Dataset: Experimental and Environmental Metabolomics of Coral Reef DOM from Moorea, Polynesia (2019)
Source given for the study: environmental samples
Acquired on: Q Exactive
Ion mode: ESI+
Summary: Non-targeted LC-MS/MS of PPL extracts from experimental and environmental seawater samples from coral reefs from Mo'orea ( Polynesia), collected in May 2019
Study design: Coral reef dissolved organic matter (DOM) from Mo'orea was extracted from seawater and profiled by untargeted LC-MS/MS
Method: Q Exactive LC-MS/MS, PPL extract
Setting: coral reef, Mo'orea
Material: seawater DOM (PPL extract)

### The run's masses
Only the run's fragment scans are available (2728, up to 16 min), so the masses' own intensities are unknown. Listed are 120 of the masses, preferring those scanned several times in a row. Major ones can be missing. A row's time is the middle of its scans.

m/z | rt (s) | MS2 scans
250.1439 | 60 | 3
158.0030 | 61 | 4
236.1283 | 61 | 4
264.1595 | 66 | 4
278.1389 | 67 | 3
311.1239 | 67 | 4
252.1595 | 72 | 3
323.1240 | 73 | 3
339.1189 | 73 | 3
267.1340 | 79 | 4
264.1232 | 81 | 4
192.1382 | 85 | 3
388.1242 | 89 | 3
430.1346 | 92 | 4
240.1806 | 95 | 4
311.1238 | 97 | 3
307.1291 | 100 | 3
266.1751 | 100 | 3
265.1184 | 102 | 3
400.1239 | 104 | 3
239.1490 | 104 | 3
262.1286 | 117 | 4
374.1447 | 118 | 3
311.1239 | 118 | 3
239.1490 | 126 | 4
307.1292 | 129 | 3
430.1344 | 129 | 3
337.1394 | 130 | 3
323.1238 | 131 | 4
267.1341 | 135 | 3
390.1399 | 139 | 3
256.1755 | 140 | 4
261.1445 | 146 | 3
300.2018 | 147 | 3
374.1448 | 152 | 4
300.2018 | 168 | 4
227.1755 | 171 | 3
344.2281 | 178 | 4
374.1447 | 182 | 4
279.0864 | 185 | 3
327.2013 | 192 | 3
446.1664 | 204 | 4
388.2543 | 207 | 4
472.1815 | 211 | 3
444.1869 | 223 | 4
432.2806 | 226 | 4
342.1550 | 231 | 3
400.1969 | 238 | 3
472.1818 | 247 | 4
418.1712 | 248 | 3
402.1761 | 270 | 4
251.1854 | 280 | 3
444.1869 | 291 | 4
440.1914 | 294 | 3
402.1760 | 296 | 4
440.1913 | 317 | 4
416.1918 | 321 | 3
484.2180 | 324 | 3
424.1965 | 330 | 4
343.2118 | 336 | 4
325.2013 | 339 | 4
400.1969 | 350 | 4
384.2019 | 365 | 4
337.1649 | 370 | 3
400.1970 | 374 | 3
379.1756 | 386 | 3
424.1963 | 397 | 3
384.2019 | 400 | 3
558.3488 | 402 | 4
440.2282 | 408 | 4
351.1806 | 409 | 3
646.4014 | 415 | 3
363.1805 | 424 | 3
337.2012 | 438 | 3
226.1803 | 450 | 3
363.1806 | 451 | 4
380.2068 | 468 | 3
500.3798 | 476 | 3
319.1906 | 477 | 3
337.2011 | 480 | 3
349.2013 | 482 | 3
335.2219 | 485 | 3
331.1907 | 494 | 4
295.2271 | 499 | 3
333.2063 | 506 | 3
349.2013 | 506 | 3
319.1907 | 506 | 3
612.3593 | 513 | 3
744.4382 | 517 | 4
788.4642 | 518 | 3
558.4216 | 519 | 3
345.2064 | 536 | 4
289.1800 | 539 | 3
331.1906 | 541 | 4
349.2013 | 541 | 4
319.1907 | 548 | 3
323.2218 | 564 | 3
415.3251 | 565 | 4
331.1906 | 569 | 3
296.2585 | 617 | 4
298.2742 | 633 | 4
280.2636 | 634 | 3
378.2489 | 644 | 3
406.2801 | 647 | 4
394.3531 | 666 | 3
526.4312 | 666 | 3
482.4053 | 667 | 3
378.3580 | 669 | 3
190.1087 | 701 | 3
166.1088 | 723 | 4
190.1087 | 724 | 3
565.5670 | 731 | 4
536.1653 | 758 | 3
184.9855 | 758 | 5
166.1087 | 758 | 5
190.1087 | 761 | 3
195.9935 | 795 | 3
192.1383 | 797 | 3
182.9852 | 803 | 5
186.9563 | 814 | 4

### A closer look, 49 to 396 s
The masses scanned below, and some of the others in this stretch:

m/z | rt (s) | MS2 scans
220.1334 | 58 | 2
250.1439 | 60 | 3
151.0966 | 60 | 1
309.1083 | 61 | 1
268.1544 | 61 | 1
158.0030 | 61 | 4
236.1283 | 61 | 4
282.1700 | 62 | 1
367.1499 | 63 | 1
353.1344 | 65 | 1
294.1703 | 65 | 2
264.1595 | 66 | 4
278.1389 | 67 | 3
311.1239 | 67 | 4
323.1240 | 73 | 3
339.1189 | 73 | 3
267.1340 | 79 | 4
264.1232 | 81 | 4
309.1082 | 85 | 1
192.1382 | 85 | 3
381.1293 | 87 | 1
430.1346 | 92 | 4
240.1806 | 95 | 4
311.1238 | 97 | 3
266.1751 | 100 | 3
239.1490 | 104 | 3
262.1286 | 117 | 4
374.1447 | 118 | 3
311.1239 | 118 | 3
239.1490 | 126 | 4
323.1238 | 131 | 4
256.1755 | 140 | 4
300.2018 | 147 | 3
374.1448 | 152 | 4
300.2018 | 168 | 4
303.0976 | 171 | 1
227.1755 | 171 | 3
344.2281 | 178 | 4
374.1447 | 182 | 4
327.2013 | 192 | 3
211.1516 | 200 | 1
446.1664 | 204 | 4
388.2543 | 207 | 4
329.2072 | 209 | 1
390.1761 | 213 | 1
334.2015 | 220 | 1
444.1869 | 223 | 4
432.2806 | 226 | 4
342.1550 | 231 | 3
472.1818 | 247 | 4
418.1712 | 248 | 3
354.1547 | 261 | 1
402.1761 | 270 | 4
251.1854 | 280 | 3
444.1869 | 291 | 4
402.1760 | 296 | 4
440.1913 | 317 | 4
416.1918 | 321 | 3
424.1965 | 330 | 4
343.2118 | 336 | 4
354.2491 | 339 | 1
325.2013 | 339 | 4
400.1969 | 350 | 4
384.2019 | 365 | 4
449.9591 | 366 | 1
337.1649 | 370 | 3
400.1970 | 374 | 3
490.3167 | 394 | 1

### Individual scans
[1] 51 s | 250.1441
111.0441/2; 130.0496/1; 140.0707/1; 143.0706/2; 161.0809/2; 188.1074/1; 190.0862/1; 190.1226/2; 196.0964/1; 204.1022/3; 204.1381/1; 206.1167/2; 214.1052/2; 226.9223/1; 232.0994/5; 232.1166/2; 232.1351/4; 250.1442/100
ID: Composition C14H20NO3+; not identified further. (p = 0.98).
Peak formulas, by exact mass:
- 111.0441 C6H7O2+
- 130.0496 C5H8NO3+
- 140.0707 C7H10NO2+
- 143.0706 C7H11O3+
- 188.1074 C12H14NO+ (C2H6O2 lost)
- 190.0862 C11H12NO2+ (C3H8O lost)
- 190.1226 C12H16NO+ (C2H4O2 lost)
- 196.0964 C10H14NO3+ (C4H6 lost)
- 204.1022 C12H14NO2+ (C2H6O lost)
- 204.1381 C13H18NO+ (CH2O2 lost)
- 250.1442 C14H20NO3+ (precursor)

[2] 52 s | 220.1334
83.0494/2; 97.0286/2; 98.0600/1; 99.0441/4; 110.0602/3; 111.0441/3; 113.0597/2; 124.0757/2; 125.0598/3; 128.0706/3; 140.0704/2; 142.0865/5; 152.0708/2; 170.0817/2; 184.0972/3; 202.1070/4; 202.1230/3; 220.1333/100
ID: Likely formula C13H17NO2 ([M+H]+, ion C13H18NO2+). (p = 0.78).
Peak formulas, by exact mass:
- 83.0494 C5H7O+
- 97.0286 C5H5O2+
- 98.0600 C5H8NO+
- 99.0441 C5H7O2+
- 110.0602 C6H8NO+
- 111.0441 C6H7O2+
- 113.0597 C6H9O2+
- 124.0757 C7H10NO+ (C6H8O lost)
- 125.0598 C7H9O2+ (C6H9N lost)
- 128.0706 C6H10NO2+ (C7H8 lost)
- 140.0704 C7H10NO2+ (C6H8 lost)
- 142.0865 C7H12NO2+ (C6H6 lost)
- 152.0708 C8H10NO2+ (C5H8 lost)
- 202.1230 C13H16NO+ (H2O lost)
- 220.1333 C13H18NO2+ (precursor)

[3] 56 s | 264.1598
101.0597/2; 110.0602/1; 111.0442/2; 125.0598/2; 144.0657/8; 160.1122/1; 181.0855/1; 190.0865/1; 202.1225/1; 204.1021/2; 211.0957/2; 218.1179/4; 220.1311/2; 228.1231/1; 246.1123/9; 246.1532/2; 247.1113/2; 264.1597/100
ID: Best ion formula, uncertain: C15H22NO3+. (p = 0.65).
Peak formulas, by exact mass:
- 101.0597 C5H9O2+
- 110.0602 C6H8NO+
- 111.0442 C6H7O2+
- 125.0598 C7H9O2+
- 144.0657 C6H10NO3+
- 160.1122 C11H14N+
- 181.0855 C10H13O3+ (C5H9N lost)
- 190.0865 C11H12NO2+ (C4H10O lost)
- 202.1225 C13H16NO+ (C2H6O2 lost)
- 204.1021 C12H14NO2+ (C3H8O lost)
- 218.1179 C13H16NO2+ (C2H6O lost)
- 264.1597 C15H22NO3+ (precursor)

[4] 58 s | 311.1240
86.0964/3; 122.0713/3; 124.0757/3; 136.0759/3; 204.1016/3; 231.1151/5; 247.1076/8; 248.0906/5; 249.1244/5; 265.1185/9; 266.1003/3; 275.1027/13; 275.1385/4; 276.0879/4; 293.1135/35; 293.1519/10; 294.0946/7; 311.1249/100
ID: Likely formula C14H18N2O6 ([M+H]+, ion C14H19N2O6+). (p = 0.87).
Peak formulas, by exact mass:
- 86.0964 C5H12N+
- 124.0757 C7H10NO+
- 136.0759 C8H10NO+
- 204.1016 C12H14NO2+
- 247.1076 C13H15N2O3+ (CH2O2 + H2O lost)
- 249.1244 C13H17N2O3+ (CH2O3 lost)
- 265.1185 C13H17N2O4+ (CH2O2 lost)
- 275.1027 C14H15N2O4+ (2 H2O lost)
- 276.0879 C14H14NO5+ (H2O + NH3 lost)
- 293.1135 C14H17N2O5+ (H2O lost)
- 311.1249 C14H19N2O6+ (precursor)

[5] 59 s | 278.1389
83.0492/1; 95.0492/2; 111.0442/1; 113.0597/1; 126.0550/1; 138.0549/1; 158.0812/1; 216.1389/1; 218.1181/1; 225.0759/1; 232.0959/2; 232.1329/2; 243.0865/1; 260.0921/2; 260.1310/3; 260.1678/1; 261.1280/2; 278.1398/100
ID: Best ion formula, uncertain: C15H20NO4+. (p = 0.84).
Peak formulas, by exact mass:
- 83.0492 C5H7O+
- 95.0492 C6H7O+
- 111.0442 C6H7O2+
- 113.0597 C6H9O2+
- 126.0550 C6H8NO2+
- 138.0549 C7H8NO2+
- 158.0812 C7H12NO3+
- 216.1389 C14H18NO+ (CH2O3 lost)
- 218.1181 C13H16NO2+ (C2H4O2 lost)
- 232.1329 C14H18NO2+ (CH2O2 lost)
- 278.1398 C15H20NO4+ (precursor)

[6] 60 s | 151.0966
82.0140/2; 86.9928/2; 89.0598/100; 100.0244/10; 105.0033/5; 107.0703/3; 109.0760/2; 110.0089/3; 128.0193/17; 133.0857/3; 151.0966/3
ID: [M+H]+ of C6H14O4, probably Triethylene glycol, OCCOCCOCCO. (p = 0.80). Class: Organooxygen compounds.
Candidates for C6H14O4 [M+H]+, with the chance of each:
- Triethylene glycol, OCCOCCOCCO: 80%
- not listed: 20%
Peak formulas, by exact mass:
- 89.0598 C4H9O2+ (piece *CCOCCO)
- 151.0966 C6H15O4+ (precursor)

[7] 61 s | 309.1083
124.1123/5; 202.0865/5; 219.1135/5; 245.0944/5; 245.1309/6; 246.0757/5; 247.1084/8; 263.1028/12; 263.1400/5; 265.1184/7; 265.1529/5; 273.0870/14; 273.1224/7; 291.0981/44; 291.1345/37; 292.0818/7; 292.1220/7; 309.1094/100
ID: Likely formula C14H16N2O6 ([M+H]+, ion C14H17N2O6+). (p = 0.84).
Candidates for C14H16N2O6 [M+H]+, with the chance of each:
- Indicaxanthin, O=C([O-])C1=CC(=CC=[N+]2CCCC2C(=O)O)CC(C(=O)O)N1: 10%
- not listed: 90%
Peak formulas, by exact mass:
- 124.1123 C8H14N+
- 202.0865 C12H12NO2+
- 219.1135 C12H15N2O2+ (C2H2O4 lost)
- 246.0757 C13H12NO4+ (CH5NO2 lost)
- 247.1084 C13H15N2O3+ (CH2O3 lost)
- 263.1028 C13H15N2O4+ (CH2O2 lost)
- 265.1184 C13H17N2O4+ (CO2 lost)
- 273.0870 C14H13N2O4+ (2 H2O lost)
- 291.0981 C14H15N2O5+ (H2O lost)
- 292.0818 C14H14NO6+ (NH3 lost)
- 309.1094 C14H17N2O6+ (precursor)

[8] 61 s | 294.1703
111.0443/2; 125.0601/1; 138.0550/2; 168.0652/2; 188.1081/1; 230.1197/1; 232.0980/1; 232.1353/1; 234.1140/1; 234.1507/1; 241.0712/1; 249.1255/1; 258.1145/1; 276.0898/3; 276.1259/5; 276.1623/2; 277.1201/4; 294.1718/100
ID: Best ion formula, uncertain: C16H24NO4+.

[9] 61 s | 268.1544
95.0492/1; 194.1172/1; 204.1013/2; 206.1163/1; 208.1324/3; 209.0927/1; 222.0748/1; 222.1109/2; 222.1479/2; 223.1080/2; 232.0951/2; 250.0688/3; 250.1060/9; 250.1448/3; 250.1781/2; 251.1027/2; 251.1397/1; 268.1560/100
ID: Composition C14H22NO4+; not identified further. This scan alone may not settle the call.

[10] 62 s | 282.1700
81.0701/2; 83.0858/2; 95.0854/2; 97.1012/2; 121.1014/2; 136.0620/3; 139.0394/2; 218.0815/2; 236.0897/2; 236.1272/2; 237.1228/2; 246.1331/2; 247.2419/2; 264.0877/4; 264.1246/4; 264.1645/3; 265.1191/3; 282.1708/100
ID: Best ion formula, uncertain: C15H24NO4+. (p = 0.76).
Peak formulas, by exact mass:
- 81.0701 C6H9+
- 83.0858 C6H11+
- 95.0854 C7H11+
- 97.1012 C7H13+
- 121.1014 C9H13+
- 139.0394 C7H7O3+
- 282.1708 C15H24NO4+ (precursor)

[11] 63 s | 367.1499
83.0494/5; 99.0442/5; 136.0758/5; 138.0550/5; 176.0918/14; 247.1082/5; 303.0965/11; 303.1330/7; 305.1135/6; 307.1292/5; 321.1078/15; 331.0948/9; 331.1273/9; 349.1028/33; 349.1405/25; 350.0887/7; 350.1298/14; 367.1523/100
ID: Composition C17H23N2O7+; not identified further. This scan alone may not settle the call. (p = 0.98).
Peak formulas, by exact mass:
- 83.0494 C5H7O+
- 99.0442 C5H7O2+
- 136.0758 C8H10NO+
- 138.0550 C7H8NO2+
- 176.0918 C7H14NO4+
- 247.1082 C13H15N2O3+
- 305.1135 C15H17N2O5+ (C2H6O2 lost)
- 307.1292 C15H19N2O5+ (C2H4O2 lost)
- 321.1078 C15H17N2O6+ (C2H6O lost)
- 349.1405 C17H21N2O6+ (H2O lost)
- 367.1523 C17H23N2O7+ (precursor)

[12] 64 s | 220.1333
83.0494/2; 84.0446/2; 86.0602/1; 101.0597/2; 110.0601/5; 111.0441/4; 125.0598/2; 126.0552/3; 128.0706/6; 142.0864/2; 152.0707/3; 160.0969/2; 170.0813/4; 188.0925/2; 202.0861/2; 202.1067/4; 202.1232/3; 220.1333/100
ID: Likely formula C13H17NO2 ([M+H]+, ion C13H18NO2+). (p = 0.78).
Peak formulas, by exact mass:
- 83.0494 C5H7O+
- 84.0446 C4H6NO+
- 86.0602 C4H8NO+
- 101.0597 C5H9O2+
- 110.0601 C6H8NO+
- 111.0441 C6H7O2+
- 125.0598 C7H9O2+ (C6H9N lost)
- 126.0552 C6H8NO2+ (C7H10 lost)
- 128.0706 C6H10NO2+ (C7H8 lost)
- 142.0864 C7H12NO2+ (C6H6 lost)
- 152.0707 C8H10NO2+ (C5H8 lost)
- 202.1232 C13H16NO+ (H2O lost)
- 220.1333 C13H18NO2+ (precursor)

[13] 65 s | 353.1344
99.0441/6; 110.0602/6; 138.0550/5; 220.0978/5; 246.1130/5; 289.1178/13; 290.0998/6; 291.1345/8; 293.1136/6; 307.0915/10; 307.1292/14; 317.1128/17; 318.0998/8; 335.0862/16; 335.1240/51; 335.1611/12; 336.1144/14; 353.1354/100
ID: Best ion formula, uncertain: C16H21N2O7+. (p = 0.75).
Peak formulas, by exact mass:
- 99.0441 C5H7O2+
- 110.0602 C6H8NO+
- 138.0550 C7H8NO2+
- 220.0978 C12H14NO3+
- 246.1130 C14H16NO3+
- 289.1178 C15H17N2O4+ (CH2O2 + H2O lost)
- 291.1345 C15H19N2O4+ (CH2O3 lost)
- 293.1136 C14H17N2O5+ (C2H4O2 lost)
- 307.1292 C15H19N2O5+ (CH2O2 lost)
- 317.1128 C16H17N2O5+ (2 H2O lost)
- 335.1240 C16H19N2O6+ (H2O lost)
- 353.1354 C16H21N2O7+ (precursor)

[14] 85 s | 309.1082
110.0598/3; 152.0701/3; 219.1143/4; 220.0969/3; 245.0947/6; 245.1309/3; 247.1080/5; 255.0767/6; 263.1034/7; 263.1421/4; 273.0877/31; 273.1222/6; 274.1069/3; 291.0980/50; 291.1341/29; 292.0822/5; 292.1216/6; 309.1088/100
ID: Composition C14H17N2O6+; not identified further. (p = 1.00).
Peak formulas, by exact mass:
- 110.0598 C6H8NO+
- 152.0701 C8H10NO2+
- 220.0969 C12H14NO3+ (C2H3NO3 lost)
- 247.1080 C13H15N2O3+ (CH2O3 lost)
- 255.0767 C14H11N2O3+ (3 H2O lost)
- 263.1034 C13H15N2O4+ (CH2O2 lost)
- 273.0877 C14H13N2O4+ (2 H2O lost)
- 291.0980 C14H15N2O5+ (H2O lost)
- 292.0822 C14H14NO6+ (NH3 lost)
- 309.1088 C14H17N2O6+ (precursor)

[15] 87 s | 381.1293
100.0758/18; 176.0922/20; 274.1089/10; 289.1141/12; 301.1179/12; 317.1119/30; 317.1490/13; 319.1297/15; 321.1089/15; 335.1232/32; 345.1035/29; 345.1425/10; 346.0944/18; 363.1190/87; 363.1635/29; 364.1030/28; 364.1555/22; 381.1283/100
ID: Composition C17H21N2O8+; not identified further. (p = 0.91).
Peak formulas, by exact mass:
- 100.0758 C5H10NO+
- 176.0922 C7H14NO4+
- 301.1179 C16H17N2O4+ (CH4O4 lost)
- 319.1297 C16H19N2O5+ (CH2O3 lost)
- 321.1089 C15H17N2O6+ (C2H4O2 lost)
- 335.1232 C16H19N2O6+ (CH2O2 lost)
- 363.1190 C17H19N2O7+ (H2O lost)
- 364.1030 C17H18NO8+ (NH3 lost)
- 381.1283 C17H21N2O8+ (precursor)

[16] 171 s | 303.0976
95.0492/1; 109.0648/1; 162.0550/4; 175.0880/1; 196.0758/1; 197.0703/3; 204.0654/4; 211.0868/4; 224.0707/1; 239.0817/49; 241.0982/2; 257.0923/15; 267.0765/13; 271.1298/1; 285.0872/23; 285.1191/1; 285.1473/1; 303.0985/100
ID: Composition C15H15N2O5+; not identified further. (p = 1.00).
Peak formulas, by exact mass:
- 162.0550 C9H8NO2+
- 197.0703 C12H9N2O+
- 204.0654 C11H10NO3+ (C4H5NO2 lost)
- 211.0868 C13H11N2O+ (C2H4O4 lost)
- 239.0817 C14H11N2O2+ (CH2O2 + H2O lost)
- 257.0923 C14H13N2O3+ (CH2O2 lost)
- 267.0765 C15H11N2O3+ (2 H2O lost)
- 285.0872 C15H13N2O4+ (H2O lost)
- 303.0985 C15H15N2O5+ (precursor)

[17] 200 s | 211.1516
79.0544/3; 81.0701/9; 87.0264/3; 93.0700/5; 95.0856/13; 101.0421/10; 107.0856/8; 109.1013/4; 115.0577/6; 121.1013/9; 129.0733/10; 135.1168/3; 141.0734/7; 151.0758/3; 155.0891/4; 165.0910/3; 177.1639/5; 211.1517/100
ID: Composition C13H23S+; not identified further. (p = 0.99).
Peak formulas, by exact mass:
- 79.0544 C6H7+
- 81.0701 C6H9+
- 87.0264 C4H7S+
- 93.0700 C7H9+
- 95.0856 C7H11+
- 101.0421 C5H9S+
- 107.0856 C8H11+
- 109.1013 C8H13+
- 115.0577 C6H11S+ (C7H12 lost)
- 121.1013 C9H13+ (C4H10S lost)
- 129.0733 C7H13S+ (C6H10 lost)
- 135.1168 C10H15+ (C3H8S lost)
- 141.0734 C8H13S+ (C5H10 lost)
- 155.0891 C9H15S+ (C4H8 lost)
- 177.1639 C13H21+ (H2S lost)
- 211.1517 C13H23S+ (precursor)

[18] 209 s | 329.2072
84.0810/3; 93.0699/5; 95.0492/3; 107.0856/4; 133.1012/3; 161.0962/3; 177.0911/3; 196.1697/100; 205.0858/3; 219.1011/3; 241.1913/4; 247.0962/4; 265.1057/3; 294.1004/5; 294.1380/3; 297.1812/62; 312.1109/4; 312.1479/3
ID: Candidate ion formulas, none certain: C16H29N2O5+, score 0.35. Precursor loses CH4O to 297.1812.

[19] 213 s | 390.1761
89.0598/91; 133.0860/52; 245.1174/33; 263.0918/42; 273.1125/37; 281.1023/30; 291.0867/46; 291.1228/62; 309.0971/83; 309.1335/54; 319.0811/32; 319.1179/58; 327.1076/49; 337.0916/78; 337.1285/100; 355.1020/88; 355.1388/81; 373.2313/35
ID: Likely formula C17H24O9 ([M+NH4]+, ion C17H28NO9+). (p = 0.97).
Peak formulas, by exact mass:
- 89.0598 C4H9O2+
- 133.0860 C6H13O3+
- 245.1174 C15H17O3+
- 263.0918 C14H15O5+
- 273.1125 C16H17O4+
- 281.1023 C14H17O6+
- 291.0867 C15H15O6+
- 291.1228 C16H19O5+
- 309.0971 C15H17O7+
- 309.1335 C16H21O6+
- 319.1179 C17H19O6+
- 327.1076 C15H19O8+
- 337.1285 C17H21O7+ (2 H2O + NH3 lost)
- 355.1388 C17H23O8+ (H2O + NH3 lost)

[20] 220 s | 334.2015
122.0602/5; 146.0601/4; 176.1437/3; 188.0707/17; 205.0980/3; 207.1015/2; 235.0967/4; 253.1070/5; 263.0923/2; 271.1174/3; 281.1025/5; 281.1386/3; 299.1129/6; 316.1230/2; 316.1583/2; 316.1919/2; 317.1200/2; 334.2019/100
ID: Best ion formula, uncertain: C19H28NO4+. (p = 0.86).
Peak formulas, by exact mass:
- 122.0602 C7H8NO+
- 146.0601 C9H8NO+
- 176.1437 C12H18N+
- 188.0707 C11H10NO2+
- 207.1015 C12H15O3+
- 235.0967 C13H15O4+ (C6H13N lost)
- 316.1919 C19H26NO3+ (H2O lost)
- 334.2019 C19H28NO4+ (precursor)

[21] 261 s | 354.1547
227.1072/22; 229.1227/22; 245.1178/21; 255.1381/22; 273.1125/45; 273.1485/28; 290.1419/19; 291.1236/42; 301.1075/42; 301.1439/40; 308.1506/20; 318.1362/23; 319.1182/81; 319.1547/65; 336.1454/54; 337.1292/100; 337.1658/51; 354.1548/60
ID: Composition C17H24NO7+; not identified further. (p = 1.00).
Peak formulas, by exact mass:
- 227.1072 C15H15O2+
- 229.1227 C15H17O2+
- 245.1178 C15H17O3+
- 273.1125 C16H17O4+
- 291.1236 C16H19O5+ (CH5NO2 lost)
- 301.1075 C17H17O5+ (2 H2O + NH3 lost)
- 319.1182 C17H19O6+ (H2O + NH3 lost)
- 336.1454 C17H22NO6+ (H2O lost)
- 337.1292 C17H21O7+ (NH3 lost)
- 354.1548 C17H24NO7+ (precursor)

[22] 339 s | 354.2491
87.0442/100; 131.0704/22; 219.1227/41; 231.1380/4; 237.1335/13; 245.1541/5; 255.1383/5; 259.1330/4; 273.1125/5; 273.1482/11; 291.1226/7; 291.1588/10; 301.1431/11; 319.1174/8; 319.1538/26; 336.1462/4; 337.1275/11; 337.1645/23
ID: Likely formula C16H32O7 ([M+NH4]+, ion C16H36NO7+). (p = 0.98).
Peak formulas, by exact mass:
- 87.0442 C4H7O2+
- 131.0704 C6H11O3+
- 237.1335 C10H21O6+

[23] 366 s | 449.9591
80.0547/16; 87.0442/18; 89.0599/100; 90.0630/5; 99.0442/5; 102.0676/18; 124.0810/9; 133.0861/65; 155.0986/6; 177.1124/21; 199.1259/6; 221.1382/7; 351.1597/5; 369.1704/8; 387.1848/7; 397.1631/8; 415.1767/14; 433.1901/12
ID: Fragments with one fitting formula: 133.0861 C6H13O3+, 89.0599 C4H9O2+, 87.0442 C4H7O2+.

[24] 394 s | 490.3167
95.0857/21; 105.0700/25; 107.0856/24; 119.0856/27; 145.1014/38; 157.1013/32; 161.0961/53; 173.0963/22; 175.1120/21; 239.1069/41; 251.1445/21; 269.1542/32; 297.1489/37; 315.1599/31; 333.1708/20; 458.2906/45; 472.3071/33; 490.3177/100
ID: Composition C28H44NO6+; not identified further. (p = 0.98).
Peak formulas, by exact mass:
- 95.0857 C7H11+
- 105.0700 C8H9+
- 107.0856 C8H11+
- 119.0856 C9H11+
- 145.1014 C11H13+
- 157.1013 C12H13+
- 161.0961 C11H13O+
- 173.0963 C12H13O+
- 175.1120 C12H15O+
- 239.1069 C16H15O2+
- 269.1542 C18H21O2+
- 315.1599 C19H23O4+
- 333.1708 C19H25O5+
- 458.2906 C27H40NO5+ (CH4O lost)
- 472.3071 C28H42NO5+ (H2O lost)
- 490.3177 C28H44NO6+ (precursor)

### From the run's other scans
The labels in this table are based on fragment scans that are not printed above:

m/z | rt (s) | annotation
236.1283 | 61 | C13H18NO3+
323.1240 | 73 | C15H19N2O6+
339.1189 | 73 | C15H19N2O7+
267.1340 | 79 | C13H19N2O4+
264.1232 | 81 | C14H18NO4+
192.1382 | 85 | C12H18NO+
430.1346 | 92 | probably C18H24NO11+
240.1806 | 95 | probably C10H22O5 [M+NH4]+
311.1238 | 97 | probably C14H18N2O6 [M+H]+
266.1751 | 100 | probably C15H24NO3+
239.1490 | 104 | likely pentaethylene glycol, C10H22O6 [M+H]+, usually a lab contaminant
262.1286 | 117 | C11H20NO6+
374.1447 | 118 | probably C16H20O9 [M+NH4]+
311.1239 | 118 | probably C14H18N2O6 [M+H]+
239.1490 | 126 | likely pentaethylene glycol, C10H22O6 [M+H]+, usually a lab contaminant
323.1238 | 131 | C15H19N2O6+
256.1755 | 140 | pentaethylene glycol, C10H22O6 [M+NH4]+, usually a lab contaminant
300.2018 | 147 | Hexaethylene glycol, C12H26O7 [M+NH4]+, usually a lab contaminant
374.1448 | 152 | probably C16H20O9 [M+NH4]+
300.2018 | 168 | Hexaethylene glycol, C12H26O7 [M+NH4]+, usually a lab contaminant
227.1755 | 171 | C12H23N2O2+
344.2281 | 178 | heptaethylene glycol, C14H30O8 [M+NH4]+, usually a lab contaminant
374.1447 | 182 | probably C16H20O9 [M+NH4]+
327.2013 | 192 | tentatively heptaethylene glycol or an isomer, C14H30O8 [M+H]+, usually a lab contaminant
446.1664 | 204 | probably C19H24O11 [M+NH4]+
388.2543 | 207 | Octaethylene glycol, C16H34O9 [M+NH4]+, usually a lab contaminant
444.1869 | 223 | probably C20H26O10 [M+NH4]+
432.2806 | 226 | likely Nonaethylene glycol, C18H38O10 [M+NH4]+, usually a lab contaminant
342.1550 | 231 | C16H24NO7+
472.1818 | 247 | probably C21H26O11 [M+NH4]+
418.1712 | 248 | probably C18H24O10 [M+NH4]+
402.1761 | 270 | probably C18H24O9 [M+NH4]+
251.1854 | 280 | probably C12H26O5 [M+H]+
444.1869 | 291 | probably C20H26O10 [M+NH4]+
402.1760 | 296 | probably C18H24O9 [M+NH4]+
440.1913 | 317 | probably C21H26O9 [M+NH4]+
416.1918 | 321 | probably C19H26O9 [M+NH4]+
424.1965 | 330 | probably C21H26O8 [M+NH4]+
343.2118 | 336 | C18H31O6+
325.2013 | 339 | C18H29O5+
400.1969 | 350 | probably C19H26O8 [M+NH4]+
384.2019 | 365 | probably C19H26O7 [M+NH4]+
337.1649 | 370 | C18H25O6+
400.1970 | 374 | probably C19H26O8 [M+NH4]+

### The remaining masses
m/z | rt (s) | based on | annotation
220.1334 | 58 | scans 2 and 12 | probably C13H17NO2 [M+H]+
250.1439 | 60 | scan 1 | C14H20NO3+
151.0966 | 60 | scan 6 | likely Triethylene glycol, C6H14O4 [M+H]+, usually a lab contaminant
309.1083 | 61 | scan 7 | probably C14H16N2O6 [M+H]+
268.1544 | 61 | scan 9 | probably C14H22NO4+
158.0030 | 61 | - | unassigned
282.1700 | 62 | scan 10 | tentatively C15H24NO4+
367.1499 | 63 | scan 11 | probably C17H23N2O7+
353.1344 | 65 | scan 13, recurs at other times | tentatively C16H21N2O7+ (perhaps background, or a peak's tail)
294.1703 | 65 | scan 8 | tentatively C16H24NO4+
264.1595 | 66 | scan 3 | tentatively C15H22NO3+
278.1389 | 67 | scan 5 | tentatively C15H20NO4+
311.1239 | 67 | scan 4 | probably C14H18N2O6 [M+H]+
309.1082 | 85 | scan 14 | C14H17N2O6+
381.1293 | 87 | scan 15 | C17H21N2O8+
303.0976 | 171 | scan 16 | C15H15N2O5+
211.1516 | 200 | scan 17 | C13H23S+
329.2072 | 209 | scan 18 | unassigned
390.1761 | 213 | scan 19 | probably C17H24O9 [M+NH4]+
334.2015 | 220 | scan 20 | tentatively C19H28NO4+
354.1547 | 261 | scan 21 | C17H24NO7+
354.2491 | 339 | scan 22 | probably C16H32O7 [M+NH4]+
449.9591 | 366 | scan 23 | unassigned
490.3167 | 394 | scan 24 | C28H44NO6+